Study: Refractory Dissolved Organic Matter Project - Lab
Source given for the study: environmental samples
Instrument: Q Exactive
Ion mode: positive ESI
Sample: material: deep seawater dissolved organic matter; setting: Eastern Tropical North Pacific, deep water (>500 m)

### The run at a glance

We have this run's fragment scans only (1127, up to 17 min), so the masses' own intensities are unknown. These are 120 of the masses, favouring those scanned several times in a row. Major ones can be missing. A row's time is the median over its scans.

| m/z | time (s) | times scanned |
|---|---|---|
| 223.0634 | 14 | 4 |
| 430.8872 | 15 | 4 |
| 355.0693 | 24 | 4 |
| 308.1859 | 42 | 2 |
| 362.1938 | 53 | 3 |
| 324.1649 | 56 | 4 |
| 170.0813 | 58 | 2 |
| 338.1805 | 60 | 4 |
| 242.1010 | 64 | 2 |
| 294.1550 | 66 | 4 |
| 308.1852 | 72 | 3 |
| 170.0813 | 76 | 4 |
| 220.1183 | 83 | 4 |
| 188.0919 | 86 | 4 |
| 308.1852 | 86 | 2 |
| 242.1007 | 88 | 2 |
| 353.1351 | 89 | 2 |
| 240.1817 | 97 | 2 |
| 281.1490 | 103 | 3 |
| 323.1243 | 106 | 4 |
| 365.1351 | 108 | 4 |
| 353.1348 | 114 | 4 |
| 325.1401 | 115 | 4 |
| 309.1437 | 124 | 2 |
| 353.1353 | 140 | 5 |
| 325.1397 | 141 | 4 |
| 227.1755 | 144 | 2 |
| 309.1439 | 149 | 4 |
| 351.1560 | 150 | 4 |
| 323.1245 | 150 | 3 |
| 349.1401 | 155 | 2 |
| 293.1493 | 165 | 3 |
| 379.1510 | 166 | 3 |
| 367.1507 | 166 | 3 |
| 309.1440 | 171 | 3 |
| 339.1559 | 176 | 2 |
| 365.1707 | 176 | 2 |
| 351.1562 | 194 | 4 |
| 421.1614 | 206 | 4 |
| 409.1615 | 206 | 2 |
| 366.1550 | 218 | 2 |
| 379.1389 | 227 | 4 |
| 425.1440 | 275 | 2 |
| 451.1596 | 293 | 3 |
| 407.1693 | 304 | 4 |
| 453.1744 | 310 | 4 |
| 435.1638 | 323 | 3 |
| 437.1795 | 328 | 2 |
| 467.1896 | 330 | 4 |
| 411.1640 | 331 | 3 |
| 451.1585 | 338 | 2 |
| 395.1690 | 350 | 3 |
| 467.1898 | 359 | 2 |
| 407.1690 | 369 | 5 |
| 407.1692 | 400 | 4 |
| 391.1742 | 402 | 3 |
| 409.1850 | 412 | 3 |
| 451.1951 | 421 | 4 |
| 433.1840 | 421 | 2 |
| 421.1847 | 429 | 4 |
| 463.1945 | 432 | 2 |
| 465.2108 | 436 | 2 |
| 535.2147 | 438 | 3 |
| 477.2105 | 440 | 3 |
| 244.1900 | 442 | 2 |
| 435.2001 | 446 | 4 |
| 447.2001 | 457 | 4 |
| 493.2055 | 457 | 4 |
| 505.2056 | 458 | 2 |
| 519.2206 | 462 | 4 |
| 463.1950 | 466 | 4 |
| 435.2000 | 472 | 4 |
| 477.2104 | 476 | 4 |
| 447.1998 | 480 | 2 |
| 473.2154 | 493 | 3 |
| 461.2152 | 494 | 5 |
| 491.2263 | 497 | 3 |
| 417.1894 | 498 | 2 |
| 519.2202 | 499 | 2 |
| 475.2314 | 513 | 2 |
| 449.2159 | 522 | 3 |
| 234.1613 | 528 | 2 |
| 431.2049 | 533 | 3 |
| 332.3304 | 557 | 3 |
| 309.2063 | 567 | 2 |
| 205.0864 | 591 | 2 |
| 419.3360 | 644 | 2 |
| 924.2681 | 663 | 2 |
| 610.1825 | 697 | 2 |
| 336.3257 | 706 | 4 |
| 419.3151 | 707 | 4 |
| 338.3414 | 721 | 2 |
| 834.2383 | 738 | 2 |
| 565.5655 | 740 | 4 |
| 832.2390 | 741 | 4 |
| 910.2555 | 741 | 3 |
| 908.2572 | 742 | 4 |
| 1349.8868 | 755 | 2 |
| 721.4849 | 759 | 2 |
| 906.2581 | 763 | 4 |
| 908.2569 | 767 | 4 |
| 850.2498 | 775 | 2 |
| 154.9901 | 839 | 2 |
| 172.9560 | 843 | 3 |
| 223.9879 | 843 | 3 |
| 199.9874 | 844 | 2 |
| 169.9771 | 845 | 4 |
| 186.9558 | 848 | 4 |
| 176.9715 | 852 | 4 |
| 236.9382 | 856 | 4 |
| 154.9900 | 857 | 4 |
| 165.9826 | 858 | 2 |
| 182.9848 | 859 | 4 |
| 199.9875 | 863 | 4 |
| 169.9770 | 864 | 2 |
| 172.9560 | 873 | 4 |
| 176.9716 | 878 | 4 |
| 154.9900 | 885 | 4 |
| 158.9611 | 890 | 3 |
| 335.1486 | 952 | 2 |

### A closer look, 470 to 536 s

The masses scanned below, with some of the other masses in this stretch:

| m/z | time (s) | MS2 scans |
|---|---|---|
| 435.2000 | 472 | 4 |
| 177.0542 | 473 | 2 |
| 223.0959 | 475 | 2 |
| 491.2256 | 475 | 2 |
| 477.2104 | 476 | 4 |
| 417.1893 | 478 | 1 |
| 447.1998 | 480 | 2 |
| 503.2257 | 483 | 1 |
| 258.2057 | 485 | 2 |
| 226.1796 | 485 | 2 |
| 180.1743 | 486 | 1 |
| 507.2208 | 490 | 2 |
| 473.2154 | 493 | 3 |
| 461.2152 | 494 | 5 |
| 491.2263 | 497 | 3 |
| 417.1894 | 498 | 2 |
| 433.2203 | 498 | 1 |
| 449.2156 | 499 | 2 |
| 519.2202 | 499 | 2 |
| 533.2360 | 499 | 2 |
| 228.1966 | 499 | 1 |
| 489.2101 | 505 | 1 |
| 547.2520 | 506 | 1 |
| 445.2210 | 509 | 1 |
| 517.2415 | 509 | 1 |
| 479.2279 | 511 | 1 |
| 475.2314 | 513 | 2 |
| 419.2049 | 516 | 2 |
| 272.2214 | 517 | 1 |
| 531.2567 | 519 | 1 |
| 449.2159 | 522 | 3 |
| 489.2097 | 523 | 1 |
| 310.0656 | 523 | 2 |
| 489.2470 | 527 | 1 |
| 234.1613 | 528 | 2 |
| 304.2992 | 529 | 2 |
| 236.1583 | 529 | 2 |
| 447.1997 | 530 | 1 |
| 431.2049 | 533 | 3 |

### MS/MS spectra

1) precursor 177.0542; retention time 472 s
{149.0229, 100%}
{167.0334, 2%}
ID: Tentatively Monoethyl phthalate, CCOC(=O)c1ccccc1C(=O)O (C10H10O4, [M+H-H2O]+). Confidence 0.57.
Fragment ions:
m/z 149.0229 C8H5O3+ loss of C2H4
Chance of each structure for C10H10O4 [M+H-H2O]+:
0.57 Monoethyl phthalate, CCOC(=O)c1ccccc1C(=O)O
0.43 other

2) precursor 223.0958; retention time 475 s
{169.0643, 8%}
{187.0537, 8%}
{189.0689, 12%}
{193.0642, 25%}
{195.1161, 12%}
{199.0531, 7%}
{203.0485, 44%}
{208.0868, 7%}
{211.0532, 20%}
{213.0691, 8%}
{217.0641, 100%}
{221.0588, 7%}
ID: The ion is C12H15O4+. A better scan would help confirm this.

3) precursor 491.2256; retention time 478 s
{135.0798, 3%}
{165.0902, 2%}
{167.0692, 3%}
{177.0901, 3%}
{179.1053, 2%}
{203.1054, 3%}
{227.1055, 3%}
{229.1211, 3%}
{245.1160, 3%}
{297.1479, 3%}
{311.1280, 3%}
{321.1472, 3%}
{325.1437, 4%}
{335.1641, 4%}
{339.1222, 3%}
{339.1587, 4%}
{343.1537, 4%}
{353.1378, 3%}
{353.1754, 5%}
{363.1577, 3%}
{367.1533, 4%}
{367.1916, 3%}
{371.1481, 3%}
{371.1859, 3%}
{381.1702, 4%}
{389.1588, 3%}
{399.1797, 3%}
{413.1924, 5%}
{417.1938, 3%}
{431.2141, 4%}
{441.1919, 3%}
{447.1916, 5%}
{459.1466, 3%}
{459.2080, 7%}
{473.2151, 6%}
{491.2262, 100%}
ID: Best ion formula, uncertain: C26H35O9+. This ion alone may not settle the call. Confidence 0.71.
Fragment ions:
m/z 491.2262 C26H35O9+ (precursor)
m/z 473.2151 C26H33O8+ loss of H2O
m/z 413.1924 C24H29O6+ loss of C2H6O3
m/z 399.1797 C23H27O6+ loss of C3H8O3
m/z 389.1588 C21H25O7+
m/z 371.1481 C21H23O6+
m/z 363.1577 C23H23O4+
m/z 343.1537 C20H23O5+
m/z 339.1587 C21H23O4+
m/z 297.1479 C19H21O3+
m/z 245.1160 C15H17O3+
m/z 229.1211 C15H17O2+
m/z 227.1055 C15H15O2+
m/z 203.1054 C13H15O2+
m/z 179.1053 C11H15O2+
m/z 177.0901 C11H13O2+
m/z 167.0692 C9H11O3+
m/z 165.0902 C10H13O2+
m/z 135.0798 C9H11O+

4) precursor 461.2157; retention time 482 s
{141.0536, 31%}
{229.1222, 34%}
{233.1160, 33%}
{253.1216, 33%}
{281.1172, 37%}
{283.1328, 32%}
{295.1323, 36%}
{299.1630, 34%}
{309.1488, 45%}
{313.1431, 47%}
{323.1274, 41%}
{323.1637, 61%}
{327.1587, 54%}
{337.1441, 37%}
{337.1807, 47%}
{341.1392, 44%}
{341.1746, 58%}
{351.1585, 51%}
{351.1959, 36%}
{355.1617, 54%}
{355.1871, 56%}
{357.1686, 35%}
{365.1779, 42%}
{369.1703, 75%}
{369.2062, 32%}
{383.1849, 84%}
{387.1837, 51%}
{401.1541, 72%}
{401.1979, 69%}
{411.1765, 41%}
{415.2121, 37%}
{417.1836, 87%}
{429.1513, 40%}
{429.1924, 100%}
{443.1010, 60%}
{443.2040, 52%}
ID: The ion is C25H33O8+. A better scan would help confirm this.

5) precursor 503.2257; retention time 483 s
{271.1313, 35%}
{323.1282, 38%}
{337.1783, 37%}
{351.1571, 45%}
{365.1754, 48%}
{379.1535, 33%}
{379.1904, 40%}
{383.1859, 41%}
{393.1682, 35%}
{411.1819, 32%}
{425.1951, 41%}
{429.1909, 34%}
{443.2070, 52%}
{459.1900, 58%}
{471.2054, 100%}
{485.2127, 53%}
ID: Best ion formula, uncertain: C27H35O9+. A better scan would help confirm this.

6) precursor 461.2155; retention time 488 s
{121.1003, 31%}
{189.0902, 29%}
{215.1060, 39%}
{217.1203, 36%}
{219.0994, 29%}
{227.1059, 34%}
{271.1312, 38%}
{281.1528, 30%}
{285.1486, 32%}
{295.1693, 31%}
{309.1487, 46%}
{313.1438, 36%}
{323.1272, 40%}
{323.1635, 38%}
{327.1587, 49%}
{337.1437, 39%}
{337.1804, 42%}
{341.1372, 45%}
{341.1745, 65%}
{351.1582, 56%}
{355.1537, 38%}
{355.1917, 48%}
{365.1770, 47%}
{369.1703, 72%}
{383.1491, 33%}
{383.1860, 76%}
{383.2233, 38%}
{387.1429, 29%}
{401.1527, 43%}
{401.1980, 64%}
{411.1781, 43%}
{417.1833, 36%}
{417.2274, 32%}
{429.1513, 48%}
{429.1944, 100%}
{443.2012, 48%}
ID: The ion is C25H33O8+. A better scan would help confirm this.

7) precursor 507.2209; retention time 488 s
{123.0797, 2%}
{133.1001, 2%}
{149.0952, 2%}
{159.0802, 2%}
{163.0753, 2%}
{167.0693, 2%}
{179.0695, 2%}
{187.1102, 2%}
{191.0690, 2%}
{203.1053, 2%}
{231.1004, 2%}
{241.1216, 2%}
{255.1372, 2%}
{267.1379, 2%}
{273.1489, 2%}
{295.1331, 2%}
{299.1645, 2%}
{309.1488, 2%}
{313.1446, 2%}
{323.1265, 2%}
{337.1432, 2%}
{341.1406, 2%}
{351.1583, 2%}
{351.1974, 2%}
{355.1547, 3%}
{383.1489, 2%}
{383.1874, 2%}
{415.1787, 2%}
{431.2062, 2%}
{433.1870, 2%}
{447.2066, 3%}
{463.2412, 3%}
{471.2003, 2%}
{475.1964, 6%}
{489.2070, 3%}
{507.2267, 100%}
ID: Small ions: 149.0952 C10H13O+, 133.1001 C10H13+, 123.0797 C8H11O+.

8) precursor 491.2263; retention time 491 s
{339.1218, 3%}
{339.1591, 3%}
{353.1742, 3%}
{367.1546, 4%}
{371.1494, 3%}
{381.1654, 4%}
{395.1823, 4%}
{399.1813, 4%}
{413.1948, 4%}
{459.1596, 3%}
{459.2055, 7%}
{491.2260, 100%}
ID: Best ion formula, uncertain: C26H35O9+.

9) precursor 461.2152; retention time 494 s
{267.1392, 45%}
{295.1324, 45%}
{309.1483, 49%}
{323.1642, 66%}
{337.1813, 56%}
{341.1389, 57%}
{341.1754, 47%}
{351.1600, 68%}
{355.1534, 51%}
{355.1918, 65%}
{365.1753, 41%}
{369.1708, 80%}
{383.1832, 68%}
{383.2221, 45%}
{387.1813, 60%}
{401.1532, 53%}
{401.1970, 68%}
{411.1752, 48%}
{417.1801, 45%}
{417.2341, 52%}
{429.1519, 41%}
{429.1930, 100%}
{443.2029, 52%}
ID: The ion is C25H33O8+. A better scan would help confirm this.

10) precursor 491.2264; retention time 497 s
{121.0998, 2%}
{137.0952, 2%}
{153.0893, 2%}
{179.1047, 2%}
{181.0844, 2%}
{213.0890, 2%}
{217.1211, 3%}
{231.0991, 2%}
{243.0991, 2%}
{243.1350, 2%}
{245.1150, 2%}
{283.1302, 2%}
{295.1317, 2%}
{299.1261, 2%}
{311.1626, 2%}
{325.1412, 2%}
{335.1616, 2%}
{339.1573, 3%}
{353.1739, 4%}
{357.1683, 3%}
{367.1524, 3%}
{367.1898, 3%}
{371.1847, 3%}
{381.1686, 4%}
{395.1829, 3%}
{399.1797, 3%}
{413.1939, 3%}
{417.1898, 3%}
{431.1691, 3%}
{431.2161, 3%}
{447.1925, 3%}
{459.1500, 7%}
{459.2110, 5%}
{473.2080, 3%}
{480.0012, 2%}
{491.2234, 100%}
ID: Best ion formula, uncertain: C26H35O9+. Confidence 0.83.
Fragment ions:
m/z 491.2234 C26H35O9+ (precursor)
m/z 431.1691 C23H27O8+ loss of C3H8O
m/z 417.1898 C23H29O7+ loss of C3H6O2
m/z 413.1939 C24H29O6+ loss of C2H6O3
m/z 399.1797 C23H27O6+ loss of C3H8O3
m/z 395.1829 C24H27O5+
m/z 381.1686 C23H25O5+
m/z 371.1847 C22H27O5+
m/z 367.1898 C23H27O4+
m/z 357.1683 C21H25O5+
m/z 353.1739 C22H25O4+
m/z 339.1573 C21H23O4+
m/z 325.1412 C20H21O4+
m/z 311.1626 C20H23O3+
m/z 299.1261 C18H19O4+
m/z 295.1317 C19H19O3+
m/z 245.1150 C15H17O3+
m/z 217.1211 C14H17O2+
m/z 181.0844 C10H13O3+
m/z 153.0893 C9H13O2+
m/z 137.0952 C9H13O+
m/z 121.0998 C9H13+

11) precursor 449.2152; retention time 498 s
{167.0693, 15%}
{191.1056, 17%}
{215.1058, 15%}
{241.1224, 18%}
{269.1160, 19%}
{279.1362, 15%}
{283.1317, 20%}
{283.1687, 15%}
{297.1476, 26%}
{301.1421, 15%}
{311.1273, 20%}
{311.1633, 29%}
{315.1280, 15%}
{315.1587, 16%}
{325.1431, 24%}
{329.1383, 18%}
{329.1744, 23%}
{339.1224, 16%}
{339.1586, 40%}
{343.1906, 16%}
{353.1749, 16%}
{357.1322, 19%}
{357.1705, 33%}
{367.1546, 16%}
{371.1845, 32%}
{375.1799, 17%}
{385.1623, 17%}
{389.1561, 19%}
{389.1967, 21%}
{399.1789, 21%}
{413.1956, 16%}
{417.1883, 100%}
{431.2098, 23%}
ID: C24H33O8+; most likely C24H32O8 as [M+H]+. No structure assigned. Confidence 0.88.
Fragment ions:
m/z 417.1883 C23H29O7+ loss of CH4O
m/z 413.1956 C24H29O6+ loss of 2 H2O
m/z 399.1789 C23H27O6+
m/z 389.1561 C21H25O7+ loss of C3H8O
m/z 385.1623 C22H25O6+
m/z 375.1799 C21H27O6+ loss of C3H6O2
m/z 371.1845 C22H27O5+ loss of C2H6O3
m/z 339.1586 C21H23O4+
m/z 329.1744 C20H25O4+
m/z 315.1587 C19H23O4+
m/z 311.1633 C20H23O3+
m/z 301.1421 C18H21O4+
m/z 297.1476 C19H21O3+
m/z 283.1687 C19H23O2+
m/z 283.1317 C18H19O3+
m/z 269.1160 C17H17O3+
m/z 215.1058 C14H15O2+
m/z 191.1056 C12H15O2+
m/z 167.0693 C9H11O3+

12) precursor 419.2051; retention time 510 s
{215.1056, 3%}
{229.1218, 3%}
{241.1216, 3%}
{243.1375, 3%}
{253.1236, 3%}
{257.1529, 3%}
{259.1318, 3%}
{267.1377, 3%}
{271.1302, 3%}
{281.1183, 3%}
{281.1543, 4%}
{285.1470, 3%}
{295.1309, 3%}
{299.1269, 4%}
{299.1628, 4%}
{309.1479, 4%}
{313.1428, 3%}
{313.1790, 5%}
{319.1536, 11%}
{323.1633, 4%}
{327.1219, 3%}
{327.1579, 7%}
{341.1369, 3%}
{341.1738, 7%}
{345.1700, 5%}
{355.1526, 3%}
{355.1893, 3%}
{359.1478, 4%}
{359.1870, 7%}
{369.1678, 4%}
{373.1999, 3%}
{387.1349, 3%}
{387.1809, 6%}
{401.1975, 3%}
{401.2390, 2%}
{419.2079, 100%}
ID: Neutral losses: CH2O2 to 373.1999, CH2O2 + H2O to 355.1893, C6H10O5 to 257.1529.

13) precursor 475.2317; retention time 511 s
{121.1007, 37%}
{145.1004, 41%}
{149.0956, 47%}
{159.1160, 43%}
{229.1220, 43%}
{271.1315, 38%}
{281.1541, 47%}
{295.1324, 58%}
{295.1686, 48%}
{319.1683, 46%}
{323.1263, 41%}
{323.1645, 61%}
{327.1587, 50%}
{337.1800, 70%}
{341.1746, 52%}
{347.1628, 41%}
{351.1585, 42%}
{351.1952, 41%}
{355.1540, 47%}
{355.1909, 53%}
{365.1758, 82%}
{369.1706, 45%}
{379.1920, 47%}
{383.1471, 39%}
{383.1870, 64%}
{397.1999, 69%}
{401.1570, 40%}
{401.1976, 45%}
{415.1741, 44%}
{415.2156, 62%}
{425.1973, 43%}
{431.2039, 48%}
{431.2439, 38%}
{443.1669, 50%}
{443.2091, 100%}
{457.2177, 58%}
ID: The ion is C26H35O8+.

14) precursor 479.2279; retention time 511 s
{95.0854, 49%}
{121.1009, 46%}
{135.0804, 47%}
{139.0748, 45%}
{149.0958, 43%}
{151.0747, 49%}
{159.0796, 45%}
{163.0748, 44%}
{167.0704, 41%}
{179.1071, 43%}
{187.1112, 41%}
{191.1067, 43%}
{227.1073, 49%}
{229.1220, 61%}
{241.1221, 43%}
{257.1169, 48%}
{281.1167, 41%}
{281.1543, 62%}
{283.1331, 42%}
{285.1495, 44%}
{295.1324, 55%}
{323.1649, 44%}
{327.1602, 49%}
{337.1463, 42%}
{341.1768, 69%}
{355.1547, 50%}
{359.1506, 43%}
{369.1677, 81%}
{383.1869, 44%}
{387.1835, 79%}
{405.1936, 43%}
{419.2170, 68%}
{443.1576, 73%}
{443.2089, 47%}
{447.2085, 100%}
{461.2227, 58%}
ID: Best ion formula, uncertain: C25H35O9+. This ion alone may not settle the call.

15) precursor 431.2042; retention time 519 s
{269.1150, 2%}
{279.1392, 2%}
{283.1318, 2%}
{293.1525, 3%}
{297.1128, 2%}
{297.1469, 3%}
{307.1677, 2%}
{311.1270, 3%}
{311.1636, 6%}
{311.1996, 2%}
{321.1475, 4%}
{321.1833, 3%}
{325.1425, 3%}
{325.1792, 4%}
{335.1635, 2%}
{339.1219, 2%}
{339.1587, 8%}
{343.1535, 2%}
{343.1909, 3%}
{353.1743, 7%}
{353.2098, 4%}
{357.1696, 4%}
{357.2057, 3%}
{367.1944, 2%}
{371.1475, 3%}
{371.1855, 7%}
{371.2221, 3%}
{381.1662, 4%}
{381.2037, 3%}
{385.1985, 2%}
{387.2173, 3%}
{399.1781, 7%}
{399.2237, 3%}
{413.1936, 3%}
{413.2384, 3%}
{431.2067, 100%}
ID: Best ion formula, uncertain: C24H31O7+. A better scan would help confirm this. Confidence 0.80.
Fragment ions:
m/z 431.2067 C24H31O7+ (precursor)
m/z 413.1936 C24H29O6+ loss of H2O
m/z 399.1781 C23H27O6+ loss of CH4O
m/z 385.1985 C23H29O5+ loss of CH2O2
m/z 371.1475 C21H23O6+ loss of C3H8O
m/z 357.2057 C22H29O4+ loss of C2H2O3
m/z 353.2098 C23H29O3+ loss of CH2O4
m/z 353.1743 C22H25O4+ loss of C2H6O3
m/z 343.1535 C20H23O5+ loss of C4H8O2
m/z 339.1587 C21H23O4+ loss of C3H8O3
m/z 335.1635 C22H23O3+
m/z 325.1792 C21H25O3+
m/z 325.1425 C20H21O4+
m/z 321.1833 C22H25O2+
m/z 321.1475 C21H21O3+
m/z 311.1996 C21H27O2+
m/z 311.1636 C20H23O3+
m/z 311.1270 C19H19O4+
m/z 307.1677 C21H23O2+
m/z 297.1469 C19H21O3+
m/z 293.1525 C20H21O2+
m/z 283.1318 C18H19O3+
m/z 269.1150 C17H17O3+

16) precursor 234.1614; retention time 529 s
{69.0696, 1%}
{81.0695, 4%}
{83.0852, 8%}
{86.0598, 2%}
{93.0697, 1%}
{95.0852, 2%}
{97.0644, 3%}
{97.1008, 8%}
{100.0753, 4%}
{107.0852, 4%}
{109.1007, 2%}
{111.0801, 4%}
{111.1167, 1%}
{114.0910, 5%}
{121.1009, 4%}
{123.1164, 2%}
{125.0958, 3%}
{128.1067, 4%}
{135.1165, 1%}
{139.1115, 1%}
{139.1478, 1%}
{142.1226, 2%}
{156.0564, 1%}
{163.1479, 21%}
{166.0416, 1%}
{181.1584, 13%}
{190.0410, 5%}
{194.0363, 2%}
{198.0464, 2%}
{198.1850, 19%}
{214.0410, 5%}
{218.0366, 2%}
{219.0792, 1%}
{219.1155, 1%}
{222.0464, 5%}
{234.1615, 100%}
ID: Best ion formula, uncertain: C12H25ClNO+. Confidence 0.79.
Fragment ions:
m/z 234.1615 C12H25ClNO+ (precursor)
m/z 198.1850 C12H24NO+ loss of HCl
m/z 142.1226 C8H16NO+ loss of C4H9Cl
m/z 139.1478 C10H19+ loss of C2H6ClNO
m/z 128.1067 C7H14NO+
m/z 125.0958 C8H13O+
m/z 123.1164 C9H15+
m/z 121.1009 C9H13+
m/z 114.0910 C6H12NO+
m/z 111.0801 C7H11O+
m/z 109.1007 C8H13+
m/z 107.0852 C8H11+
m/z 100.0753 C5H10NO+
m/z 97.1008 C7H13+
m/z 97.0644 C6H9O+
m/z 95.0852 C7H11+
m/z 93.0697 C7H9+
m/z 86.0598 C4H8NO+
m/z 83.0852 C6H11+
m/z 81.0695 C6H9+
m/z 69.0696 C5H9+

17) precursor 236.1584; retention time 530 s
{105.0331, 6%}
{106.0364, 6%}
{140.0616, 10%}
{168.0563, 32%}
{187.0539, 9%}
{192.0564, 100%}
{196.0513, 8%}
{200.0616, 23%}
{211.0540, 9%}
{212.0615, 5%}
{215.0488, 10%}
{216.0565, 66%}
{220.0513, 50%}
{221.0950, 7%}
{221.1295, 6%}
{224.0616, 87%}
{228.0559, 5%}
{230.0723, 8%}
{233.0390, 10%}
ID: Best ion formula, uncertain: C12H25ClNO+. What was isolated is the M+2 isotope of that ion.

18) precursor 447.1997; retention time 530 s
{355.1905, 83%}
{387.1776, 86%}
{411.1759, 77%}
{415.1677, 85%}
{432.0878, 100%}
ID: Best ion formula, uncertain: C24H31O8+.

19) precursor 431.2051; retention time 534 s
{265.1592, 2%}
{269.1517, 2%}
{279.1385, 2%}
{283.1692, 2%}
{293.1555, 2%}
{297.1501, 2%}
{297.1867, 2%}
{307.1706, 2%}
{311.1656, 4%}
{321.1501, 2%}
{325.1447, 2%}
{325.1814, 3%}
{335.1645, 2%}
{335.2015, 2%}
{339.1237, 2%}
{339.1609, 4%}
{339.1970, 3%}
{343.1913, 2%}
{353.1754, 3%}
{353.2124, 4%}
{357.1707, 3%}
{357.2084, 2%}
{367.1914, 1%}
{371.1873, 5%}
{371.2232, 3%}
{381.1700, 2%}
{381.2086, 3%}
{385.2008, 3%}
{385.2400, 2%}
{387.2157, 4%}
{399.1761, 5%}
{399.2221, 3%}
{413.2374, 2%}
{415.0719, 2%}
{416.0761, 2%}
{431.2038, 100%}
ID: The ion is C24H31O7+. A better scan would help confirm this.

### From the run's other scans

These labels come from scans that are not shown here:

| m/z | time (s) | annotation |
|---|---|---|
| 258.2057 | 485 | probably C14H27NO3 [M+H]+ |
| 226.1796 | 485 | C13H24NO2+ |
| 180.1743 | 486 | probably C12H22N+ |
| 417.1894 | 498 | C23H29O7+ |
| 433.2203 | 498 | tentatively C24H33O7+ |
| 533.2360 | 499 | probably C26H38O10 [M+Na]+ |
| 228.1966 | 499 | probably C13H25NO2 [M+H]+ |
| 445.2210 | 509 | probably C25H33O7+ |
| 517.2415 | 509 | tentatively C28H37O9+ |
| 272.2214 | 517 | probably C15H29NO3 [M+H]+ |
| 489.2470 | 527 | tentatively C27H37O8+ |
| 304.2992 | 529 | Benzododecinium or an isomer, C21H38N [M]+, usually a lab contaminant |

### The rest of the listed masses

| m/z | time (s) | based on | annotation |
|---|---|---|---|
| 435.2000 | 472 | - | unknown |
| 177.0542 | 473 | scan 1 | tentatively Monoethyl phthalate, C10H10O4 [M+H-H2O]+, usually a lab contaminant |
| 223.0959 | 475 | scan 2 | probably C12H15O4+ |
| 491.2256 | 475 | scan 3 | tentatively C26H35O9+ |
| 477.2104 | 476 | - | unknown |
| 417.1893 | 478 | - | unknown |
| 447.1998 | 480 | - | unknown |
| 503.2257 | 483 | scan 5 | tentatively C27H35O9+ |
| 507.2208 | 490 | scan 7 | unknown |
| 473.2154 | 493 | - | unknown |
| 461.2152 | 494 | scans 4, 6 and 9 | probably C25H33O8+ |
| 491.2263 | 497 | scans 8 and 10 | tentatively C26H35O9+ |
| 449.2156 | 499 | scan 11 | probably C24H32O8 [M+H]+ |
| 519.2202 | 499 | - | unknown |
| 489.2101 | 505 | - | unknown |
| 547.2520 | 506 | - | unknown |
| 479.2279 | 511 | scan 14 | tentatively C25H35O9+ |
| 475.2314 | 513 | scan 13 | probably C26H35O8+ |
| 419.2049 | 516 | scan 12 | unknown |
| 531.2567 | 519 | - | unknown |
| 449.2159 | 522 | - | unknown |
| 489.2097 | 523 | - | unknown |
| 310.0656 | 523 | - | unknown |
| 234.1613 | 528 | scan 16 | tentatively C12H25ClNO+ |
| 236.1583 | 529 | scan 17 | perhaps an isotope peak of C12H25ClNO+ |
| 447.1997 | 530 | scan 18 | tentatively C24H31O8+ |
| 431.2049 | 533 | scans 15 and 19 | tentatively C24H31O7+ |